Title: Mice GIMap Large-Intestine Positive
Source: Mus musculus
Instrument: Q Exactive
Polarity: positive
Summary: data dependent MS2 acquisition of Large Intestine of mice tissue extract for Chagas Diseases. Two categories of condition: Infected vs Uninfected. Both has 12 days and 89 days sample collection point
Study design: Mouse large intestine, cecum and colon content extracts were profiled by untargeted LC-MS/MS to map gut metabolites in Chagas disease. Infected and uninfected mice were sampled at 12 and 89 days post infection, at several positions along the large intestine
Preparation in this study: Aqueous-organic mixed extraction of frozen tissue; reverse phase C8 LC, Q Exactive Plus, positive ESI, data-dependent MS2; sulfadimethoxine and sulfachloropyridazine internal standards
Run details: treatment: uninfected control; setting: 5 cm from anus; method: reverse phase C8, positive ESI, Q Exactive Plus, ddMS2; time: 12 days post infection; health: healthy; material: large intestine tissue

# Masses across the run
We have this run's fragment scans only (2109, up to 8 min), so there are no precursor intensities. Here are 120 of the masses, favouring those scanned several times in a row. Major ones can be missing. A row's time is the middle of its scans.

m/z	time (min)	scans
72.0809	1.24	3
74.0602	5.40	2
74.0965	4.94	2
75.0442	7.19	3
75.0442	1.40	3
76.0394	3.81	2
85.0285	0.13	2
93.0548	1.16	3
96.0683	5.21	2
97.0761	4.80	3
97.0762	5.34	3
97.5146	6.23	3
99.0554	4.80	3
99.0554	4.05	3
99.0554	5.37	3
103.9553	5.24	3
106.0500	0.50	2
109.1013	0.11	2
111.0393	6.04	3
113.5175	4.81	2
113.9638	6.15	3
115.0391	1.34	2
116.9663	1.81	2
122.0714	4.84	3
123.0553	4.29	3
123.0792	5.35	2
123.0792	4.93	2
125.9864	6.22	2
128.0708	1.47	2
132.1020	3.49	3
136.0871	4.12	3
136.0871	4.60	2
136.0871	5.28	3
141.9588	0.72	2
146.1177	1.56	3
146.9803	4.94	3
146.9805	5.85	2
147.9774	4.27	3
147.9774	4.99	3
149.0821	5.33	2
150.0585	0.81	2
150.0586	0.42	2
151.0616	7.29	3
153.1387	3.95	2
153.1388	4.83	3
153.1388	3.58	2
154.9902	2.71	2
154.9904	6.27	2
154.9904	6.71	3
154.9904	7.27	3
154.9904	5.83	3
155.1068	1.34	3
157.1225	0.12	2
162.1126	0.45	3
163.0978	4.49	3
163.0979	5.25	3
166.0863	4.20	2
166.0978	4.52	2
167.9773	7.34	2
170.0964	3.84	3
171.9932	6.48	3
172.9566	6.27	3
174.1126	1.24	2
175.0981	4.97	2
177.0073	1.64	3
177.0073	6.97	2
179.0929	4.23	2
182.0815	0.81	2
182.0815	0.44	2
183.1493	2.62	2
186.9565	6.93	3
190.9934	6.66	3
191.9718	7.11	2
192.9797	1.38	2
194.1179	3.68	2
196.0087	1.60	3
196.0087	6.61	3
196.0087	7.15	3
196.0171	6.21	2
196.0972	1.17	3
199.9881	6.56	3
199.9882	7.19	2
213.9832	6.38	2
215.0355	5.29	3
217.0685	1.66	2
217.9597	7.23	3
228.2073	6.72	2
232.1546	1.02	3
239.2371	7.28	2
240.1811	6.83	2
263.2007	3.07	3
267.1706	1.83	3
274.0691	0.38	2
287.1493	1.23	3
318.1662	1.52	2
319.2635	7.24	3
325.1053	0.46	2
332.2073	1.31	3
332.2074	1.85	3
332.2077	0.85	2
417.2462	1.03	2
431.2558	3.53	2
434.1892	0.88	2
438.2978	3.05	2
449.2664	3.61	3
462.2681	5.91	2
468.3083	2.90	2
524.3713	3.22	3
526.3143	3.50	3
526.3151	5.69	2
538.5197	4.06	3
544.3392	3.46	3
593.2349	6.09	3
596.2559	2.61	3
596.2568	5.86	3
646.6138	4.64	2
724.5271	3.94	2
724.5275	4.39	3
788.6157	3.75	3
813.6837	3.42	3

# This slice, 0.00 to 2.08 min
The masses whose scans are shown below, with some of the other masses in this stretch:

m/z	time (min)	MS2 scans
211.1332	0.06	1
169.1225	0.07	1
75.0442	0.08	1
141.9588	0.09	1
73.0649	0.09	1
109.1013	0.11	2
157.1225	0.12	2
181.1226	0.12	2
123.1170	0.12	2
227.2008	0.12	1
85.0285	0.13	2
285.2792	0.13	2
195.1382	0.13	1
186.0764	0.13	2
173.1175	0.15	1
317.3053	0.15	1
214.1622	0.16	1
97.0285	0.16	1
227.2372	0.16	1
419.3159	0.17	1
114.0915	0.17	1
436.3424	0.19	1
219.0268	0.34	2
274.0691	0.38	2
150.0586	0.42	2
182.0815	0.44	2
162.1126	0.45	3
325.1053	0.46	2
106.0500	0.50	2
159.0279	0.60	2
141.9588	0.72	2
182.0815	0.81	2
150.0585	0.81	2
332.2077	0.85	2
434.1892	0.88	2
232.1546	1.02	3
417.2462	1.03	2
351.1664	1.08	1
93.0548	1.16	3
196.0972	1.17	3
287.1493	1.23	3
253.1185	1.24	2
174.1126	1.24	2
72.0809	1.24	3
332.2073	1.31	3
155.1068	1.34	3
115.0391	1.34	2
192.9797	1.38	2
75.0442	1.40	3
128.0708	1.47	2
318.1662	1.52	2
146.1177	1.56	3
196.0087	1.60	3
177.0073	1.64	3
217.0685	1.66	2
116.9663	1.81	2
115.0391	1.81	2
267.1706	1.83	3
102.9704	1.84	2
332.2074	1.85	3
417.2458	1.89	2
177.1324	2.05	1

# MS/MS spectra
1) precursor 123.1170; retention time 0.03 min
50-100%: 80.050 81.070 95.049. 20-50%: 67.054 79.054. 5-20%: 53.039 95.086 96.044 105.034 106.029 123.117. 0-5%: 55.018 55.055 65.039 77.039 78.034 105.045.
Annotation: Composition C9H15+; not identified further.

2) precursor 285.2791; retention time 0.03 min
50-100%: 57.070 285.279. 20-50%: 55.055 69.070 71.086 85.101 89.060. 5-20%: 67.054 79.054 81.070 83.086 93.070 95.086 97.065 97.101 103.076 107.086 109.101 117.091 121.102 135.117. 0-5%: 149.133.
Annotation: [M+H]+ of C18H36O2; a weak lead is stearic acid, CCCCCCCCCCCCCCCCCC(=O)O or something close to it. Confidence 0.51. Class: Fatty Acyls.
Peaks: 55.055: C4H7+ | 57.070: C4H9+ | 67.054: C5H7+ | 69.070: C5H9+ | 71.086: C5H11+ | 79.054: C6H7+ | 81.070: C6H9+ | 83.086: C6H11+ | 85.101: C6H13+ | 93.070: C7H9+ | 95.086: C7H11+ | 97.065: C6H9O+ | 97.101: C7H13+ | 103.076: C5H11O2+ | 107.086: C8H11+ | 109.101: C8H13+ | 117.091: C6H13O2+ | 121.102: C9H13+ | 135.117: C10H15+ | 149.133: C11H17+ | 285.279: C18H37O2+ (precursor)

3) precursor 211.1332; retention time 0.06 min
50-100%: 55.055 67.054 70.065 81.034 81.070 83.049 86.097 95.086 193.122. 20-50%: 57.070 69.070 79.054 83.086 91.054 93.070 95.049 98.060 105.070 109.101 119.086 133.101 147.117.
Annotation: Losses from the precursor: H2O to 193.122, CH2O2 + H2O to 147.117. By mass alone: 147.117 C11H15+, 133.101 C10H13+, 119.086 C9H11+, 109.101 C8H13+, 105.070 C8H9+, 95.086 C7H11+, 95.049 C6H7O+, 93.070 C7H9+, 91.054 C7H7+, 86.097 C5H12N+, 83.086 C6H11+, 83.049 C5H7O+, 81.070 C6H9+, 81.034 C5H5O+, 79.054 C6H7+, 69.070 C5H9+, 67.054 C5H7+, 57.070 C4H9+, 55.055 C4H7+. Formula: undetermined. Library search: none.

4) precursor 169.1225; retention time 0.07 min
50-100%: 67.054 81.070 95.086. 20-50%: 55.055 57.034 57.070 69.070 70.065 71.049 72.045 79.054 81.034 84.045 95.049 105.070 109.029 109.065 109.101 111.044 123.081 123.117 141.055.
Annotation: Losses from the precursor: CH2O2 to 123.117, C2H6O to 123.081, C2H4O2 to 109.101. By mass alone: 123.117 C9H15+, 123.081 C8H11O+, 111.044 C6H7O2+, 109.101 C8H13+, 109.065 C7H9O+, 95.086 C7H11+, 95.049 C6H7O+, 81.070 C6H9+, 81.034 C5H5O+, 79.054 C6H7+, 71.049 C4H7O+, 69.070 C5H9+, 67.054 C5H7+, 57.070 C4H9+, 57.034 C3H5O+, 55.055 C4H7+. Formula: undetermined. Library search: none.

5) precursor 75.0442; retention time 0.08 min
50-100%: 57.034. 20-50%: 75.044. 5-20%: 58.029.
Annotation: C3H7O2+; most likely C3H6O2 as [M+H]+. No structure assigned. Confidence 0.98.
Chance of each structure: propionate, CCC(=O)O as [M+H]+: 0.10 | Reuterin, O=CCCO as [M+H]+: 0.10 | Hydroxyacetone, CC(=O)CO as [M+H]+: 0.10 | Glycerol, OCC(O)CO as [M+H-H2O]+: 0.05 | not listed: 0.65
Peaks: 57.034: C3H5O+ (loss of H2O) | 75.044: C3H7O2+ (precursor)

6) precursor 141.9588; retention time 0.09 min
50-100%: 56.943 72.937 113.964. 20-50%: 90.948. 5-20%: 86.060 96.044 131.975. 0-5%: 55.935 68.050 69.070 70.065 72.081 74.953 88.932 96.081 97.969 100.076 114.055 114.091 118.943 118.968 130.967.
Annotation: Likely inorganic or metal-containing ion. Confidence 0.80.

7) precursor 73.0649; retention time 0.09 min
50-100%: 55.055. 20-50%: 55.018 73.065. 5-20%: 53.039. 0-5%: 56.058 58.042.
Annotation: C4H9O+; most likely C4H8O as [M+H]+. No structure assigned. Confidence 0.93. Class: Organooxygen compounds.
Chance of each structure for C4H8O [M+H]+: Butanone, CCC(C)=O: 0.47 | 2-methylpropanal, CC(C)C=O: 0.11 | not listed: 0.42
Peaks: 55.055: C4H7+ (loss of H2O) | 73.065: C4H9O+ (precursor)

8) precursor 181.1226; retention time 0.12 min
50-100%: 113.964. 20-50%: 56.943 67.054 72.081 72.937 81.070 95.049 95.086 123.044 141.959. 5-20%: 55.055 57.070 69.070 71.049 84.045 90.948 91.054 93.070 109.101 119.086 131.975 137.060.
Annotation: Best ion formula, uncertain: C11H17O2+. Some main peaks are unassigned, so the spectrum may be mixed.

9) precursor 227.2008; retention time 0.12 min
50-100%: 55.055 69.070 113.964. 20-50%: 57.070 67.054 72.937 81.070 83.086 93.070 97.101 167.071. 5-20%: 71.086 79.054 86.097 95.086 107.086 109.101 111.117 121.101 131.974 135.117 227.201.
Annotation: By mass alone: 111.117 C8H15+, 109.101 C8H13+, 97.101 C7H13+, 95.086 C7H11+, 83.086 C6H11+, 81.070 C6H9+, 71.086 C5H11+, 69.070 C5H9+, 67.054 C5H7+, 57.070 C4H9+, 55.055 C4H7+. Formula: undetermined. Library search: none.

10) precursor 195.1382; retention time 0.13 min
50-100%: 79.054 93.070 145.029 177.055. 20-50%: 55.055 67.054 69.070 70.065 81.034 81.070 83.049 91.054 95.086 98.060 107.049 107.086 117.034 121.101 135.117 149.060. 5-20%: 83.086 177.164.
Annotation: Losses from the precursor: C2H4O2 to 135.117. By mass alone: 135.117 C10H15+, 121.101 C9H13+, 107.086 C8H11+, 107.049 C7H7O+, 95.086 C7H11+, 93.070 C7H9+, 91.054 C7H7+, 83.086 C6H11+, 83.049 C5H7O+, 81.070 C6H9+, 81.034 C5H5O+, 79.054 C6H7+, 69.070 C5H9+, 67.054 C5H7+, 55.055 C4H7+. Formula: undetermined. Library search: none.

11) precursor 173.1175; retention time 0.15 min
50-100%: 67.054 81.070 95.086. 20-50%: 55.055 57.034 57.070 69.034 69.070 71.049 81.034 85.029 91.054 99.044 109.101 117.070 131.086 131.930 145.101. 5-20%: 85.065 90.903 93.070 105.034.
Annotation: Losses from the precursor: CH2O2 + H2O to 109.101. By mass alone: 109.101 C8H13+, 99.044 C5H7O2+, 95.086 C7H11+, 85.065 C5H9O+, 85.029 C4H5O2+, 81.070 C6H9+, 71.049 C4H7O+, 69.070 C5H9+, 69.034 C4H5O+, 67.054 C5H7+, 57.070 C4H9+, 57.034 C3H5O+, 55.055 C4H7+. Formula: undetermined. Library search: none.

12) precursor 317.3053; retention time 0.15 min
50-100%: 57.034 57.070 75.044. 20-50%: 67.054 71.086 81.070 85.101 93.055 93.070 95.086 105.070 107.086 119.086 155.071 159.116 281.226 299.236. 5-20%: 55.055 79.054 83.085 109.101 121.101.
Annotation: Likely the lipid MG O-16:0 (C19H40O3, [M+H]+). Confidence 0.83.
Peaks: 55.055: C4H7+ | 57.034: C3H5O+ | 57.070: C4H9+ | 67.054: C5H7+ | 71.086: C5H11+ | 75.044: C3H7O2+ | 79.054: C6H7+ | 81.070: C6H9+ | 83.085: C6H11+ | 85.101: C6H13+ | 93.055: C3H9O3+ | 93.070: C7H9+ | 95.086: C7H11+ | 107.086: C8H11+ | 109.101: C8H13+ | 121.101: C9H13+

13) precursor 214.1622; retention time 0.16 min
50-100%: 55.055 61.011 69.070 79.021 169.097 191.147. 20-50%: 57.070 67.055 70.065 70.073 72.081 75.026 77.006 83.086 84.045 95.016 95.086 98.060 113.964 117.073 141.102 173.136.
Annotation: Best ion formula, uncertain: C12H24NS+. This spectrum alone may not be enough to confirm it. Confidence 0.75.
Peaks: 55.055: C4H7+ | 57.070: C4H9+ | 61.011: C2H5S+ | 67.055: C5H7+ | 69.070: C5H9+ | 70.065: C4H8N+ | 72.081: C4H10N+ | 75.026: C3H7S+ | 83.086: C6H11+ | 95.086: C7H11+ | 117.073: C6H13S+ (loss of C6H11N) | 173.136: C10H21S+ (loss of C2H3N)

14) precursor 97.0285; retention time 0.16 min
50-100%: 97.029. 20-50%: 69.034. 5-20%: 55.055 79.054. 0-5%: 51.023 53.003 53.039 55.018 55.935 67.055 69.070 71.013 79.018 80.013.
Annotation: C5H5O2+; most likely C5H4O2 as [M+H]+. No structure assigned. Confidence 0.87.
Chance of each structure for C5H4O2 [M+H]+: 4-Pyrone, O=c1ccocc1: 0.15 | 4-Cyclopentene-1,3-dione, O=C1C=CC(=O)C1: 0.04 | 2-Pyrone, O=c1cccco1: 0.04 | C#CC(=O)C=CO (in silico): 0.03 | not listed: 0.74
Peaks: 53.003: C3HO+ (loss of C2H4O) | 53.039: C4H5+ (loss of CO2) | 55.018: C3H3O+ (loss of C2H2O) | 69.034: C4H5O+ (loss of CO) | 71.013: C3H3O2+ (loss of C2H2) | 79.018: C5H3O+ (loss of H2O) | 97.029: C5H5O2+ (precursor)

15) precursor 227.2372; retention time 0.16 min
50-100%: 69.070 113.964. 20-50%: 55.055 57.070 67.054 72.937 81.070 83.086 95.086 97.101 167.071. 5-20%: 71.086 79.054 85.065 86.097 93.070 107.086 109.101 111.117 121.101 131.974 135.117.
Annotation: By mass alone: 111.117 C8H15+, 97.101 C7H13+, 85.065 C5H9O+, 83.086 C6H11+, 71.086 C5H11+, 69.070 C5H9+, 57.070 C4H9+, 55.055 C4H7+. Formula: undetermined. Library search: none.

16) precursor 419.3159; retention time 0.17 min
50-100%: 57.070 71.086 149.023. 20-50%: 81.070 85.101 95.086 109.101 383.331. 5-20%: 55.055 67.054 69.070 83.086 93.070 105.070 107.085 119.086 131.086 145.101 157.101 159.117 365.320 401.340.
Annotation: [M+H]+ of C26H42O4; a weak lead is Diisononyl phthalate, CC(C)CCCCCCOC(=O)c1ccccc1C(=O)OCCCCCCC(C)C or something close to it. Confidence 0.60. Class: Benzene and substituted derivatives.
Peaks: 55.055: C4H7+ | 57.070: C4H9+ | 67.054: C5H7+ | 69.070: C5H9+ | 71.086: C5H11+ | 81.070: C6H9+ | 83.086: C6H11+ | 85.101: C6H13+ | 93.070: C7H9+ | 95.086: C7H11+ | 105.070: C8H9+ | 107.085: C8H11+ | 109.101: C8H13+ | 119.086: C9H11+ | 131.086: C10H11+ | 145.101: C11H13+ | 149.023: C8H5O3+ | 157.101: C12H13+ | 159.117: C12H15+

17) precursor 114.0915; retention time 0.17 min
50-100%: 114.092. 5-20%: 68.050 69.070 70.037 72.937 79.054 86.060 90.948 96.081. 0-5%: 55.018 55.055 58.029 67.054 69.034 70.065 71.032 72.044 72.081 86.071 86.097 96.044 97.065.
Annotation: Tentatively Caprolactam, OC1=NCCCCC1 (C6H11NO, [M+H]+). Confidence 0.68.
Chance of each structure: Caprolactam, OC1=NCCCCC1 as [M+H]+: 0.68 | Aminocaproic acid, NCCCCCC(=O)O as [M+H-H2O]+: 0.04 | not listed: 0.28
Peaks: 55.018: C3H3O+ (loss of C3H9N) | 55.055: C4H7+ (loss of C2H5NO) | 58.029: C2H4NO+ (loss of C4H8) | 67.054: C5H7+ (loss of CH5NO) | 68.050: C4H6N+ (loss of C2H6O) | 69.034: C4H5O+ (loss of C2H7N) | 69.070: C5H9+ (loss of CH3NO) | 70.065: C4H8N+ (loss of C2H4O) | 72.044: C3H6NO+ (loss of C3H6) | 72.081: C4H10N+ (loss of C2H2O) | 79.054: C6H7+ (loss of H2O + NH3) | 86.060: C4H8NO+ (loss of C2H4) | 86.097: C5H12N+ (loss of CO) | 96.081: C6H10N+ (loss of H2O) | 97.065: C6H9O+ (loss of NH3) | 114.092: C6H12NO+ (precursor)

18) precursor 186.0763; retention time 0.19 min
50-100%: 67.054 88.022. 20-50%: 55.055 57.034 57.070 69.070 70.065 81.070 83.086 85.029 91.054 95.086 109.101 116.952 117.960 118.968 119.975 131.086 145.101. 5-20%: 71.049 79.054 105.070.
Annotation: Best ion formula, uncertain: C8H12NO4+. Confidence 0.71.
Peaks: 55.055: C4H7+ | 57.034: C3H5O+ | 57.070: C4H9+ | 67.054: C5H7+ | 69.070: C5H9+ | 70.065: C4H8N+ | 71.049: C4H7O+ | 79.054: C6H7+ | 81.070: C6H9+ | 83.086: C6H11+ | 85.029: C4H5O2+ | 91.054: C7H7+ (loss of CH5NO4) | 95.086: C7H11+ (loss of CHNO4)

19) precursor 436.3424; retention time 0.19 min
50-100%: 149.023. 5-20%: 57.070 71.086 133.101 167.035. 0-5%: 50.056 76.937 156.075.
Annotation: C26H46NO4+; most likely C26H42O4 as [M+NH4]+. No structure assigned. Confidence 0.91. Class: Benzene and substituted derivatives.
Chance of each structure for C26H42O4 [M+NH4]+: Dinonyl phthalate, CCCCCCCCCOC(=O)c1ccccc1C(=O)OCCCCCCCCC: 0.11 | Octyl decyl phthalate, CCCCCCCCCCOC(=O)c1ccccc1C(=O)OCCCCCCCC: 0.05 | 1-O-heptyl 2-O-undecyl benzene-1,2-dicarboxylate, CCCCCCCCCCCOC(=O)c1ccccc1C(=O)OCCCCCCC: 0.04 | bis(2-ethylheptyl) benzene-1,2-dicarboxylate, CCCCCC(CC)COC(=O)c1ccccc1C(=O)OCC(CC)CCCCC: 0.03 | not listed: 0.77
Peaks: 57.070: C4H9+ | 71.086: C5H11+ | 133.101: C10H13+ | 149.023: C8H5O3+

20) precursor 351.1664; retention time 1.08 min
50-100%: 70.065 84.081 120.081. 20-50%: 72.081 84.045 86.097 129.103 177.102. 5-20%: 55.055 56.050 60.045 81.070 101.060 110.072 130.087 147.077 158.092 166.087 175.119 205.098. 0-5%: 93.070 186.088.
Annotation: Best ion formula, uncertain: C16H23N4O5+. Confidence 0.58.
Peaks: 55.055: C4H7+ | 56.050: C3H6N+ | 60.045: C2H6NO+ | 70.065: C4H8N+ | 72.081: C4H10N+ | 81.070: C6H9+ | 84.045: C4H6NO+ | 84.081: C5H10N+ | 86.097: C5H12N+ | 93.070: C7H9+ | 101.060: C5H9O2+ | 110.072: C5H8N3+ | 120.081: C8H10N+ | 129.103: C6H13N2O+ | 130.087: C6H12NO2+ | 147.077: C5H11N2O3+ | 158.092: C6H12N3O2+ | 166.087: C9H12NO2+ | 175.119: C6H15N4O2+ | 177.102: C10H13N2O+ | 186.088: C7H12N3O3+ | 205.098: C11H13N2O2+

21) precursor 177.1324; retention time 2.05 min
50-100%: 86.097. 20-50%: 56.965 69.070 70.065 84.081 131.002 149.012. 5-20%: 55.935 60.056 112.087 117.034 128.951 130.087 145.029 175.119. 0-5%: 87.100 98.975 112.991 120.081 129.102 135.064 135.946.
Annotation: Formula: undetermined. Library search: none.

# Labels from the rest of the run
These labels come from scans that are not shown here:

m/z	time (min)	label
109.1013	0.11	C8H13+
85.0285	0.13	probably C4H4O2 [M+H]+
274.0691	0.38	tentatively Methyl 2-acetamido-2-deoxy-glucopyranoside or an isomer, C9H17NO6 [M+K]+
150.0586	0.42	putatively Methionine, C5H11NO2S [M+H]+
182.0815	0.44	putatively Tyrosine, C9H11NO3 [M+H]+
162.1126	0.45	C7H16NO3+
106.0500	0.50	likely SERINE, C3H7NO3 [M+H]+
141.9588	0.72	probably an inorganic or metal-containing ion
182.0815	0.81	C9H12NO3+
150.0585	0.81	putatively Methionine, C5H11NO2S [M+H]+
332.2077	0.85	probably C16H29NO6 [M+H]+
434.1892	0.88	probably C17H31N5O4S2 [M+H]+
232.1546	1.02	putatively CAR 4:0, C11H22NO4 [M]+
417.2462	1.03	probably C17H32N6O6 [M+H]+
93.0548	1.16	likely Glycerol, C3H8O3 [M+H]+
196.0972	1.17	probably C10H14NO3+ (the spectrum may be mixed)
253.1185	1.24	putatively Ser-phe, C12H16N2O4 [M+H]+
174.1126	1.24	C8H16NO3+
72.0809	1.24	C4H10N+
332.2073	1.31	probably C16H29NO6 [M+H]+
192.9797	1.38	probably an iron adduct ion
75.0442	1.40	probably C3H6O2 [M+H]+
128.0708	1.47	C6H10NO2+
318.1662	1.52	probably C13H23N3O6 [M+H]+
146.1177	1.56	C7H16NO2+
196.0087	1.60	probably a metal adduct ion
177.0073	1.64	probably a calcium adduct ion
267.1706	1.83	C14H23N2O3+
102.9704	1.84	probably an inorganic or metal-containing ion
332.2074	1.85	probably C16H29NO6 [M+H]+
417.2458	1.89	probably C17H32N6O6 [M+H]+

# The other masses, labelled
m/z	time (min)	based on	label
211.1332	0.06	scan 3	no label
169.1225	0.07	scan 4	no label
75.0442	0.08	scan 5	probably C3H6O2 [M+H]+
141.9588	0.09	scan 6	probably an inorganic or metal-containing ion
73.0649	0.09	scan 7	probably C4H8O [M+H]+
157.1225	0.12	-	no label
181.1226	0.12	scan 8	tentatively C11H17O2+ (the spectrum may be mixed)
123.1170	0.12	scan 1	probably C9H15+
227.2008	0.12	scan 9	no label
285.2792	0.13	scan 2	tentatively stearic acid or an isomer, C18H36O2 [M+H]+
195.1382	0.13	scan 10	no label
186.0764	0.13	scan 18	tentatively C8H12NO4+
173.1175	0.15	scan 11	no label
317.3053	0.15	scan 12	likely MG O-16:0, C19H40O3 [M+H]+
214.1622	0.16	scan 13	tentatively C12H24NS+
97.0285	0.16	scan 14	probably C5H4O2 [M+H]+
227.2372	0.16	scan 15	no label
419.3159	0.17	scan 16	tentatively Diisononyl phthalate or an isomer, C26H42O4 [M+H]+, usually a lab contaminant
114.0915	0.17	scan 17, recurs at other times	tentatively Caprolactam, C6H11NO [M+H]+, usually a lab contaminant (perhaps background, or a peak's tail)
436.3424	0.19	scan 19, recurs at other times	probably C26H42O4 [M+NH4]+ (perhaps background, or a peak's tail)
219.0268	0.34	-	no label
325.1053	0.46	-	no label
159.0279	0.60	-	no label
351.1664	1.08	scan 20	tentatively C16H23N4O5+
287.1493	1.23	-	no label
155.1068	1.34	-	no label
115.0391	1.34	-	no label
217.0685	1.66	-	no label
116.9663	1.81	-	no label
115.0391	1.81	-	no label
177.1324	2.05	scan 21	no label